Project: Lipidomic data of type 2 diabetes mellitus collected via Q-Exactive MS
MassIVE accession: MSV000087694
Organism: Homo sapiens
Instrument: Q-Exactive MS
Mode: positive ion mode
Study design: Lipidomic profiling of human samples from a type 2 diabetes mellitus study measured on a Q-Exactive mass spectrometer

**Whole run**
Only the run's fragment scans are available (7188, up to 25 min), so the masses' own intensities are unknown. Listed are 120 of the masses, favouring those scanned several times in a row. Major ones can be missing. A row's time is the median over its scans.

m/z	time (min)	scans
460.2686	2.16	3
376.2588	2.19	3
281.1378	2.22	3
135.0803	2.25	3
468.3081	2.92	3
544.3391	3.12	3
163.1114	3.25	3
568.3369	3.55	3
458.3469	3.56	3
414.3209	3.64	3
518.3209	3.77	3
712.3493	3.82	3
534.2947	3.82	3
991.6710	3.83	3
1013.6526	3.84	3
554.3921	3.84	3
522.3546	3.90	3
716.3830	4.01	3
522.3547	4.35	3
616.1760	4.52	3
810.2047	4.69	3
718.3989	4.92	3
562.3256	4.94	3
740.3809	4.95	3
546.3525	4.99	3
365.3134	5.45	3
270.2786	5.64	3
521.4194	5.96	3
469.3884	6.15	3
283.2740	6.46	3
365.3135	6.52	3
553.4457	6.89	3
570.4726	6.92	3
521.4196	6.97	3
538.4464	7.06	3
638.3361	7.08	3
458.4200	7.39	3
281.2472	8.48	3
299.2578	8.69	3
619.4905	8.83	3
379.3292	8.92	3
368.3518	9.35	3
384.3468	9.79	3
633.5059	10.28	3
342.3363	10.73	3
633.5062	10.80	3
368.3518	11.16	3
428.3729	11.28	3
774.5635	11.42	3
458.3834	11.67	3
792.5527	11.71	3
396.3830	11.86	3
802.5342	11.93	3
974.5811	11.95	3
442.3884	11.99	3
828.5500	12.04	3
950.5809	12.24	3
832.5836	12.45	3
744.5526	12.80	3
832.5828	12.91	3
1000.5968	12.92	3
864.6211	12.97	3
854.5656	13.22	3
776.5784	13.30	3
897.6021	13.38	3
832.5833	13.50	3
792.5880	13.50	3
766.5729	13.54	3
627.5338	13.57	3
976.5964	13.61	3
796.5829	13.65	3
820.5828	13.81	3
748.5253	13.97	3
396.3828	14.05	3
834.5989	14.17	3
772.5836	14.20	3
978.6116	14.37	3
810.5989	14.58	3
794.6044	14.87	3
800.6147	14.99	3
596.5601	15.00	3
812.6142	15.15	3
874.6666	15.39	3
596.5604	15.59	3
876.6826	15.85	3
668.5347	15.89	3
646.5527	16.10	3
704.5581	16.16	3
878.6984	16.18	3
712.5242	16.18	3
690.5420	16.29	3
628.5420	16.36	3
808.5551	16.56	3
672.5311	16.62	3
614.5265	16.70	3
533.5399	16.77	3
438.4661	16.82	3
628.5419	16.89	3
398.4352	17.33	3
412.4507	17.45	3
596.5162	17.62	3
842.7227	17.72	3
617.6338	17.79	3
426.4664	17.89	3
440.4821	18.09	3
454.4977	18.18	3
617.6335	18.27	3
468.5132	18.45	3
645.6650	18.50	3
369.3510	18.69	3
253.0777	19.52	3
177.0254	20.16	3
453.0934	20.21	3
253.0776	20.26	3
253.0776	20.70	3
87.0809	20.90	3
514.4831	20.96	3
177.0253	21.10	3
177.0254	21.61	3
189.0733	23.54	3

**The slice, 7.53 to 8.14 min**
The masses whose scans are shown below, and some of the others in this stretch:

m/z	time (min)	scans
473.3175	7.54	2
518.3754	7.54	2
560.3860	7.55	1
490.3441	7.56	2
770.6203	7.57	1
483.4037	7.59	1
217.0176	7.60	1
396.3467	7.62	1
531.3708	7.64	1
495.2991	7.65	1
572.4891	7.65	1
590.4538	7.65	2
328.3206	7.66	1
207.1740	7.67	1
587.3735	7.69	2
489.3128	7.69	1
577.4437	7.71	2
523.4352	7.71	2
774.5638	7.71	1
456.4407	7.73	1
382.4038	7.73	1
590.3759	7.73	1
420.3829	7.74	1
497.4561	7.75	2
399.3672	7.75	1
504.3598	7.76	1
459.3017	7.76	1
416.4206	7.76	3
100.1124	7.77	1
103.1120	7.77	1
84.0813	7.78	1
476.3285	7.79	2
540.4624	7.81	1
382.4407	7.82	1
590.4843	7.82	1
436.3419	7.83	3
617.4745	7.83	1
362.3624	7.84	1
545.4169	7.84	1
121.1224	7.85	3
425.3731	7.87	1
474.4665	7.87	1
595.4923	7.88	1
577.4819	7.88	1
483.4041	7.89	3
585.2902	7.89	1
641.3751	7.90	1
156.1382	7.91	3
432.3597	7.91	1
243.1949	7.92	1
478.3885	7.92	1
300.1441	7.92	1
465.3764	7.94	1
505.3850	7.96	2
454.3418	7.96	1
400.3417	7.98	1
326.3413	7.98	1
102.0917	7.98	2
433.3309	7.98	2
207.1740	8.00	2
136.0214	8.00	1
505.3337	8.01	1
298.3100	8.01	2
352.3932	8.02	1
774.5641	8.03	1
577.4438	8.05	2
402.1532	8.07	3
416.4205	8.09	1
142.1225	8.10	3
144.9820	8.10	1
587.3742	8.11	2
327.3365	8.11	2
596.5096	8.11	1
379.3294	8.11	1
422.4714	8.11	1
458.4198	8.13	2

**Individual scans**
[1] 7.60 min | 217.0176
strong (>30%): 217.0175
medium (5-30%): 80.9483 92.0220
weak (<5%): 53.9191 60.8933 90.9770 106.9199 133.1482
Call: Reads as inorganic or metal-containing ion.

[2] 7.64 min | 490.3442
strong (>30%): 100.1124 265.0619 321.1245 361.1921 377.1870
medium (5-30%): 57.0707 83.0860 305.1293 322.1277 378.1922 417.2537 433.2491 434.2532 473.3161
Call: Best ion formula, uncertain: C29H49NO3P+. A better scan would help confirm this.

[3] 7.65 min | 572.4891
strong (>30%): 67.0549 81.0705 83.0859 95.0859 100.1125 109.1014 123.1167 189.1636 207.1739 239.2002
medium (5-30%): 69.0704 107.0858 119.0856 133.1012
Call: Small ions: 133.1012 C10H13+, 123.1167 C9H15+, 119.0856 C9H11+, 109.1014 C8H13+, 107.0858 C8H11+, 100.1125 C6H14N+, 95.0859 C7H11+, 83.0859 C6H11+, 81.0705 C6H9+, 69.0704 C5H9+, 67.0549 C5H7+. No confident formula. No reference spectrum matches.

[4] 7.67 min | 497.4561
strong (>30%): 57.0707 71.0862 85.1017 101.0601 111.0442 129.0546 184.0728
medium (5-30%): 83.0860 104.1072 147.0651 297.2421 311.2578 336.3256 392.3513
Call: Small ions: 129.0546 C6H9O3+, 111.0442 C6H7O2+, 104.1072 C5H14NO+, 101.0601 C5H9O2+, 85.1017 C6H13+, 83.0860 C6H11+, 71.0862 C5H11+. Possible markers: 104.1072 (choline). No confident formula. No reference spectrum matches.

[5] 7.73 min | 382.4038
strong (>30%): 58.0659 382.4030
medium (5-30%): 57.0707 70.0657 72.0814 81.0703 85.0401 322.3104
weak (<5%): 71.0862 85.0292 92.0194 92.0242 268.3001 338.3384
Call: Best ion formula, uncertain: C25H52NO+. The call may need more than this one scan.
Annotated peaks: 382.4030: C25H52NO+ (precursor); 268.3001: C18H38N+; 81.0703: C6H9+; 72.0814: C4H10N+; 71.0862: C5H11+; 70.0657: C4H8N+; 58.0659: C3H8N+; 57.0707: C4H9+

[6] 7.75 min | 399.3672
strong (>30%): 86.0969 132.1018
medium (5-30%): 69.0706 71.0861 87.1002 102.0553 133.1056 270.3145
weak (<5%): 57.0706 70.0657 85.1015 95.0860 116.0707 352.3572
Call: Small ions: 132.1018 C6H14NO2+, 102.0553 C4H8NO2+, 86.0969 C5H12N+, 71.0861 C5H11+. Possible markers: 86.0969 (leucine or isoleucine immonium). No confident formula. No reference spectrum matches.

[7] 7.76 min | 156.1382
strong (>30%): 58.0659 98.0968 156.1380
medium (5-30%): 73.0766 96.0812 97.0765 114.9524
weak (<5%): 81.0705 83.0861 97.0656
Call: Tentatively Triacetonamine, CC1(C)CC(=O)CC(C)(C)N1 (C9H17NO, [M+H]+).
Ranked candidates for C9H17NO [M+H]+: Triacetonamine, CC1(C)CC(=O)CC(C)(C)N1: 0.66; not listed: 0.34
Annotated peaks: 156.1380: C9H18NO+ (precursor); 98.0968: C6H12N+ loss of C3H6O; 96.0812: C6H10N+ loss of C3H8O; 58.0659: C3H8N+ loss of C6H10O

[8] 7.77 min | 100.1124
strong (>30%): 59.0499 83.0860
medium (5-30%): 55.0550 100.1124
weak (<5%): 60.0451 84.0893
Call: The ion is C6H14N+.
Annotated peaks: 100.1124: C6H14N+ (precursor); 83.0860: C6H11+ loss of NH3; 55.0550: C4H7+ loss of C2H7N

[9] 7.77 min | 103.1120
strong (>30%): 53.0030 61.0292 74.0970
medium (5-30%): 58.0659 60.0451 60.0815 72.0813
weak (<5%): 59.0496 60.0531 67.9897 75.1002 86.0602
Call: Small ions: 74.0970 C4H12N+, 72.0813 C4H10N+. No confident formula. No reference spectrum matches.

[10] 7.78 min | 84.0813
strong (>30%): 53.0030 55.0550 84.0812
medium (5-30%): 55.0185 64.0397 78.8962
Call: Best ion formula, uncertain: C5H10N+.
Annotated peaks: 84.0812: C5H10N+ (precursor); 55.0550: C4H7+ loss of CH3N

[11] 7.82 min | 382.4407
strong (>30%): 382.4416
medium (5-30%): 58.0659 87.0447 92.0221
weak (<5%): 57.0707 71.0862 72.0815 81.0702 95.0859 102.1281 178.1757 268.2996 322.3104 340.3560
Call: Best ion formula, uncertain: C26H56N+. A better scan would help confirm this.

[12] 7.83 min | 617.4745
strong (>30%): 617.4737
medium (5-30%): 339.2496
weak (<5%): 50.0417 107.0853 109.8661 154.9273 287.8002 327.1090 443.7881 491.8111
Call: Best ion formula, uncertain: C36H66NaO6+. A better scan would help confirm this.

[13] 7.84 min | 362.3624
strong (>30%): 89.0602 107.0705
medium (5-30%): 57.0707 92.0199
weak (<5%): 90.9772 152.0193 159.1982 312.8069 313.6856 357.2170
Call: Best ion formula, uncertain: C21H48NO3+.
Ranked candidates for C21H44O3 [M+NH4]+: 2-(2-heptadecoxyethoxy)ethanol, CCCCCCCCCCCCCCCCCOCCOCCO: 0.17; 1-[2-(2-ethoxyethoxy)ethoxy]pentadecane, CCCCCCCCCCCCCCCOCCOCCOCC: 0.08; 1-[2-(2-propoxyethoxy)ethoxy]tetradecane, CCCCCCCCCCCCCCOCCOCCOCCC: 0.04; not listed: 0.71
Annotated peaks: 107.0705: C4H11O3+; 57.0707: C4H9+

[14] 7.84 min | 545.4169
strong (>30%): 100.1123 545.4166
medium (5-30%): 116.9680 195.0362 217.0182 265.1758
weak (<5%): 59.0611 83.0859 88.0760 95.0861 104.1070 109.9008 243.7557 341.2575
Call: Best ion formula, uncertain: C32H58NaO5+. Another ion of the same compound would help confirm this.

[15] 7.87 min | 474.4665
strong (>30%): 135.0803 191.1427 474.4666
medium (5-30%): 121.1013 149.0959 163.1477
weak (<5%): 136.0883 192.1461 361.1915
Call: Small ions: 149.0959 C10H13O+, 135.0803 C9H11O+, 121.1013 C9H13+. No confident formula. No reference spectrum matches.

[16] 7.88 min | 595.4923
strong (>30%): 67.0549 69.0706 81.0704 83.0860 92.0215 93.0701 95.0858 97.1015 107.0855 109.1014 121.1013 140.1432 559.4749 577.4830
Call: Likely formula C36H66O6 ([M+H]+, ion C36H67O6+).
Annotated peaks: 577.4830: C36H65O5+ loss of H2O; 559.4749: C36H63O4+ loss of 2 H2O; 121.1013: C9H13+; 109.1014: C8H13+; 107.0855: C8H11+; 97.1015: C7H13+; 95.0858: C7H11+; 93.0701: C7H9+; 83.0860: C6H11+; 81.0704: C6H9+; 69.0706: C5H9+; 67.0549: C5H7+

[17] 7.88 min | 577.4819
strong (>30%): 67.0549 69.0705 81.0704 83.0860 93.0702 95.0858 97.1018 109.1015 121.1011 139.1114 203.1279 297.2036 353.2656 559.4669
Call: A weak lead: FA 36:3;O4, C36H66O6, [M+H-H2O]+.
Annotated peaks: 203.1279: C10H19O4+; 139.1114: C9H15O+; 121.1011: C9H13+; 109.1015: C8H13+; 97.1018: C7H13+; 95.0858: C7H11+; 93.0702: C7H9+; 83.0860: C6H11+; 81.0704: C6H9+; 69.0705: C5H9+; 67.0549: C5H7+

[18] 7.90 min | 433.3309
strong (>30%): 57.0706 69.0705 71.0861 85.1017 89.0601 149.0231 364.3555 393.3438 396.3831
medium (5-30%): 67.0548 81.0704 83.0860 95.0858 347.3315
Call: Likely formula C27H44O4 ([M+H]+, ion C27H45O4+).
Annotated peaks: 347.3315: C24H43O+ loss of C3H2O3; 149.0231: C8H5O3+; 95.0858: C7H11+; 85.1017: C6H13+; 83.0860: C6H11+; 81.0704: C6H9+; 71.0861: C5H11+; 69.0705: C5H9+; 67.0548: C5H7+; 57.0706: C4H9+

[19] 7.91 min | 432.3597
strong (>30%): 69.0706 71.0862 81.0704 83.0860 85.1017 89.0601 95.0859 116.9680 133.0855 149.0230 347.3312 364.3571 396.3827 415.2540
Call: Small ions: 95.0859 C7H11+, 89.0601 C4H9O2+, 85.1017 C6H13+, 83.0860 C6H11+, 81.0704 C6H9+. Possible markers: 89.0601 (polyethylene glycol unit). No confident formula. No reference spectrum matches.

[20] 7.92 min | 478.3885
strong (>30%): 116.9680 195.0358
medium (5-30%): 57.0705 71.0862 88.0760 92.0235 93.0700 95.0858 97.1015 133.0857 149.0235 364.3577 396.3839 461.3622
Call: Small ions: 133.0857 C6H13O3+, 97.1015 C7H13+, 95.0858 C7H11+, 93.0700 C7H9+, 88.0760 C4H10NO+, 71.0862 C5H11+. No confident formula. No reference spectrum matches.

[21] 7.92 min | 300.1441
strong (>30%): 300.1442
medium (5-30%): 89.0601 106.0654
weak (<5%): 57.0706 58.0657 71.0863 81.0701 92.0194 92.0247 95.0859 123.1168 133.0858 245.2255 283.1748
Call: Ranked ion formulas (unconfirmed): C14H22NO6+ 0.52. Under C14H22NO6+: assigned product ions: 133.0858 C6H13O3+, 123.1168 C9H15+, 106.0654 C7H8N+, 95.0859 C7H11+, 89.0601 C4H9O2+, 81.0701 C6H9+, 71.0863 C5H11+, 58.0657 C3H8N+, 57.0706 C4H9+. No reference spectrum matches.

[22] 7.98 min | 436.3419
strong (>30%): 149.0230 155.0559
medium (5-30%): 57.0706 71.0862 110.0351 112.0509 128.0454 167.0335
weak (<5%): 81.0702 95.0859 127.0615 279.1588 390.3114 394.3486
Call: Tentatively Diisononyl phthalate, CC(C)CCCCCCOC(=O)c1ccccc1C(=O)OCCCCCCC(C)C or a related isomer (C26H42O4, [M+NH4]+).
Ranked candidates for C26H42O4 [M+NH4]+: Diisononyl phthalate, CC(C)CCCCCCOC(=O)c1ccccc1C(=O)OCCCCCCC(C)C: 0.05; bis(3,5,5-trimethylhexyl) benzene-1,4-dicarboxylate, CC(CCOC(=O)c1ccc(C(=O)OCCC(C)CC(C)(C)C)cc1)CC(C)(C)C: 0.04; bis(3,5,5-trimethylhexyl) benzene-1,3-dicarboxylate, CC(CCOC(=O)c1cccc(C(=O)OCCC(C)CC(C)(C)C)c1)CC(C)(C)C: 0.03; not listed: 0.88
Annotated peaks: 279.1588: C16H23O4+; 167.0335: C8H7O4+; 149.0230: C8H5O3+; 71.0862: C5H11+; 57.0706: C4H9+

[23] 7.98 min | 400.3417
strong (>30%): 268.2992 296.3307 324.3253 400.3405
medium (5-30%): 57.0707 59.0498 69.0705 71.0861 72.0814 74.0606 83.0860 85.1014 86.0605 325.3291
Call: The ion is C23H46NO4+.

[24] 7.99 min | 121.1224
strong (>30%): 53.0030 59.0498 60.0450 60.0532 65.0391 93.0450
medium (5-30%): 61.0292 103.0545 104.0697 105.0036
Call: No confident formula. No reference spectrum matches.

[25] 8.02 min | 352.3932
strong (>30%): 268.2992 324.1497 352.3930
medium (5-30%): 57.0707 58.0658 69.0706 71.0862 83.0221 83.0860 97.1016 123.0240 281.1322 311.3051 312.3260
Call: Best ion formula, uncertain: C24H50N+.

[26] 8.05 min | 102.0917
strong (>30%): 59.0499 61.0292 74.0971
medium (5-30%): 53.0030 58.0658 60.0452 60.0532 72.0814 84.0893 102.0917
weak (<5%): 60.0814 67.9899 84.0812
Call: Best ion formula, uncertain: C5H12NO+.
Annotated peaks: 102.0917: C5H12NO+ (precursor); 84.0812: C5H10N+ loss of H2O; 74.0971: C4H12N+ loss of CO; 72.0814: C4H10N+ loss of CH2O; 60.0814: C3H10N+ loss of C2H2O; 60.0452: C2H6NO+ loss of C3H6; 59.0499: C3H7O+ loss of C2H5N; 58.0658: C3H8N+ loss of C2H4O

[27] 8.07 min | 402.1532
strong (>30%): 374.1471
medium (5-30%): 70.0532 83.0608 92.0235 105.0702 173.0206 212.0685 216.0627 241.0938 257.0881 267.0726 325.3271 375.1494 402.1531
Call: Small ions: 105.0702 C8H9+, 83.0608 C4H7N2+. No confident formula. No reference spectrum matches.

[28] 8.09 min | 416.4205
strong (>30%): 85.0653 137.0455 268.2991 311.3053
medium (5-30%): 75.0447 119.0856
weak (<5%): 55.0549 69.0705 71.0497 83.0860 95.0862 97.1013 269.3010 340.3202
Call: Small ions: 119.0856 C9H11+, 85.0653 C5H9O+, 75.0447 C3H7O2+. No confident formula. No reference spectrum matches.

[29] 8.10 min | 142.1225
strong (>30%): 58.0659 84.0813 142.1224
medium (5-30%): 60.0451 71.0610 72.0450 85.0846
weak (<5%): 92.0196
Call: Likely formula C8H15NO ([M+H]+, ion C8H16NO+).
Annotated peaks: 142.1224: C8H16NO+ (precursor); 84.0813: C5H10N+ loss of C3H6O; 72.0450: C3H6NO+ loss of C5H10; 60.0451: C2H6NO+ loss of C6H10; 58.0659: C3H8N+ loss of C5H8O

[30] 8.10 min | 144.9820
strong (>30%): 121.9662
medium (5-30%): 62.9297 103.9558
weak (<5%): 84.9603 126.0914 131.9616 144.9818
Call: Reads as inorganic or metal-containing ion.

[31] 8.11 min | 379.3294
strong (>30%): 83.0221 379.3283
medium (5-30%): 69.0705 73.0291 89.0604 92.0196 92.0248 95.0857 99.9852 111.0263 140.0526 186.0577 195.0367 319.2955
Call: Small ions: 95.0857 C7H11+, 92.0248 C4H2N3+, 89.0604 C4H9O2+. No confident formula. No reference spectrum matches.

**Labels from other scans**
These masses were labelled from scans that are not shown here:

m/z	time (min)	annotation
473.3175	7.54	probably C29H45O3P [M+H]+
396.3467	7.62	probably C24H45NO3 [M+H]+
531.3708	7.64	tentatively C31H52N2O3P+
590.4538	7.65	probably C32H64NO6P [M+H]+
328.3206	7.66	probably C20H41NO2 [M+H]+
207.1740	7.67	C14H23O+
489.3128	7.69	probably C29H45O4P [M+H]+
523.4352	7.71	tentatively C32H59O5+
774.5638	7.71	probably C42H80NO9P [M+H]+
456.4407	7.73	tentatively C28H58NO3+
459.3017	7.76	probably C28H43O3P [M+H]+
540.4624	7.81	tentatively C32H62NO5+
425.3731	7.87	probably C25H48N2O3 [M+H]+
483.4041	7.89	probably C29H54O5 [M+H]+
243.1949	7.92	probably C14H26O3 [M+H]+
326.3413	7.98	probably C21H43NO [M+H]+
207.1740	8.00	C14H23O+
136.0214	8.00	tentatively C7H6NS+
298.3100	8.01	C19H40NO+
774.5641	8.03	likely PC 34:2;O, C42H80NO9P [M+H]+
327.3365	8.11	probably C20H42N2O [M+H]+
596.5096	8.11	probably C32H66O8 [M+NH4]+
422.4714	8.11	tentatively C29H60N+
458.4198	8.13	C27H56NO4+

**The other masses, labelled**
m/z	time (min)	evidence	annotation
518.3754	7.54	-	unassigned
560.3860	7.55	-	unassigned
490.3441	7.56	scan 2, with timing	probably [M+NH4]+ of the molecule that gives 473.3175 (C29H45O3P)
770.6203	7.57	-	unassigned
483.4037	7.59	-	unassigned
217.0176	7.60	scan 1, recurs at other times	probably an inorganic or metal-containing ion (perhaps background, or a peak's tail)
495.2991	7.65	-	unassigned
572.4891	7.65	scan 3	unassigned
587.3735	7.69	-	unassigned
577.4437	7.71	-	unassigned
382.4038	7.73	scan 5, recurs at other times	tentatively C25H52NO+ (perhaps background, or a peak's tail)
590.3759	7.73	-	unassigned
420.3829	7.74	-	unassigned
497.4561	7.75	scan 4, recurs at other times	unassigned (perhaps background, or a peak's tail)
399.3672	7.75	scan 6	unassigned
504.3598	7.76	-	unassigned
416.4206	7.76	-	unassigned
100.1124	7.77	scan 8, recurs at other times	C6H14N+ (perhaps background, or a peak's tail)
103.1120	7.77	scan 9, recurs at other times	unassigned (perhaps background, or a peak's tail)
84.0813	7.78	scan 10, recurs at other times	tentatively C5H10N+ (perhaps background, or a peak's tail)
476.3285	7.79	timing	probably [M+NH4]+ of the molecule that gives 459.3017 (C28H43O3P)
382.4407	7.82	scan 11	tentatively C26H56N+
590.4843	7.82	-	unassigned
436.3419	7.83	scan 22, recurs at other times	tentatively Diisononyl phthalate or an isomer, C26H42O4 [M+NH4]+, usually a lab contaminant (perhaps background, or a peak's tail)
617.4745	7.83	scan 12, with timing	probably [M+Na]+ of the molecule that gives 595.4923 (C36H66O6)
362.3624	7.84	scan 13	tentatively C21H48NO3+
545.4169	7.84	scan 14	tentatively C32H58NaO5+
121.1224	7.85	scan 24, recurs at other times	unassigned (perhaps background, or a peak's tail)
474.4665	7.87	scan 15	unassigned
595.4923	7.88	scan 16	probably C36H66O6 [M+H]+
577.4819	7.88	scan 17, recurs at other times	tentatively FA 36:3;O4, C36H66O6 [M+H-H2O]+ (perhaps background, or a peak's tail)
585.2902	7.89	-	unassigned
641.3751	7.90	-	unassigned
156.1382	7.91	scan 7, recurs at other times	tentatively Triacetonamine, C9H17NO [M+H]+, usually a lab contaminant (perhaps background, or a peak's tail)
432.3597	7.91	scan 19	unassigned
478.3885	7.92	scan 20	unassigned
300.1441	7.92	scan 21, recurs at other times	unassigned (perhaps background, or a peak's tail)
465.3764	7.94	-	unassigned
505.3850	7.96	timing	probably [M+Na]+ of the molecule that gives 483.4041 (C29H54O5)
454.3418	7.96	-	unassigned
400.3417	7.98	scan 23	probably C23H46NO4+
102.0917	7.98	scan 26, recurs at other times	tentatively C5H12NO+ (perhaps background, or a peak's tail)
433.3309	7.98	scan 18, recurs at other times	probably C27H44O4 [M+H]+ (perhaps background, or a peak's tail)
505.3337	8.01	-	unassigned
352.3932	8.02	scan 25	tentatively C24H50N+
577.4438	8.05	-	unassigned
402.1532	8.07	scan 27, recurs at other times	unassigned (perhaps background, or a peak's tail)
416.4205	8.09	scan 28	unassigned
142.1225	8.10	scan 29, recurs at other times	probably C8H15NO [M+H]+ (perhaps background, or a peak's tail)
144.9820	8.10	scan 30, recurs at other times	probably an inorganic or metal-containing ion (perhaps background, or a peak's tail)
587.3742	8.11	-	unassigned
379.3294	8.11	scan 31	unassigned

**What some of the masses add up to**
- At 7.54 min, 2 masses probably come from one molecule, C29H45O3P: 473.3175 [M+H]+ and 490.3441 [M+NH4]+.
- At 7.76 min, 2 masses probably come from one molecule, C28H43O3P: 459.3017 [M+H]+ and 476.3285 [M+NH4]+.
- At 7.88 min, 2 masses probably come from one molecule, C36H66O6: 595.4923 [M+H]+ and 617.4745 [M+Na]+.
- At 7.89 min, 2 masses probably come from one molecule, C29H54O5: 483.4041 [M+H]+ and 505.3850 [M+Na]+.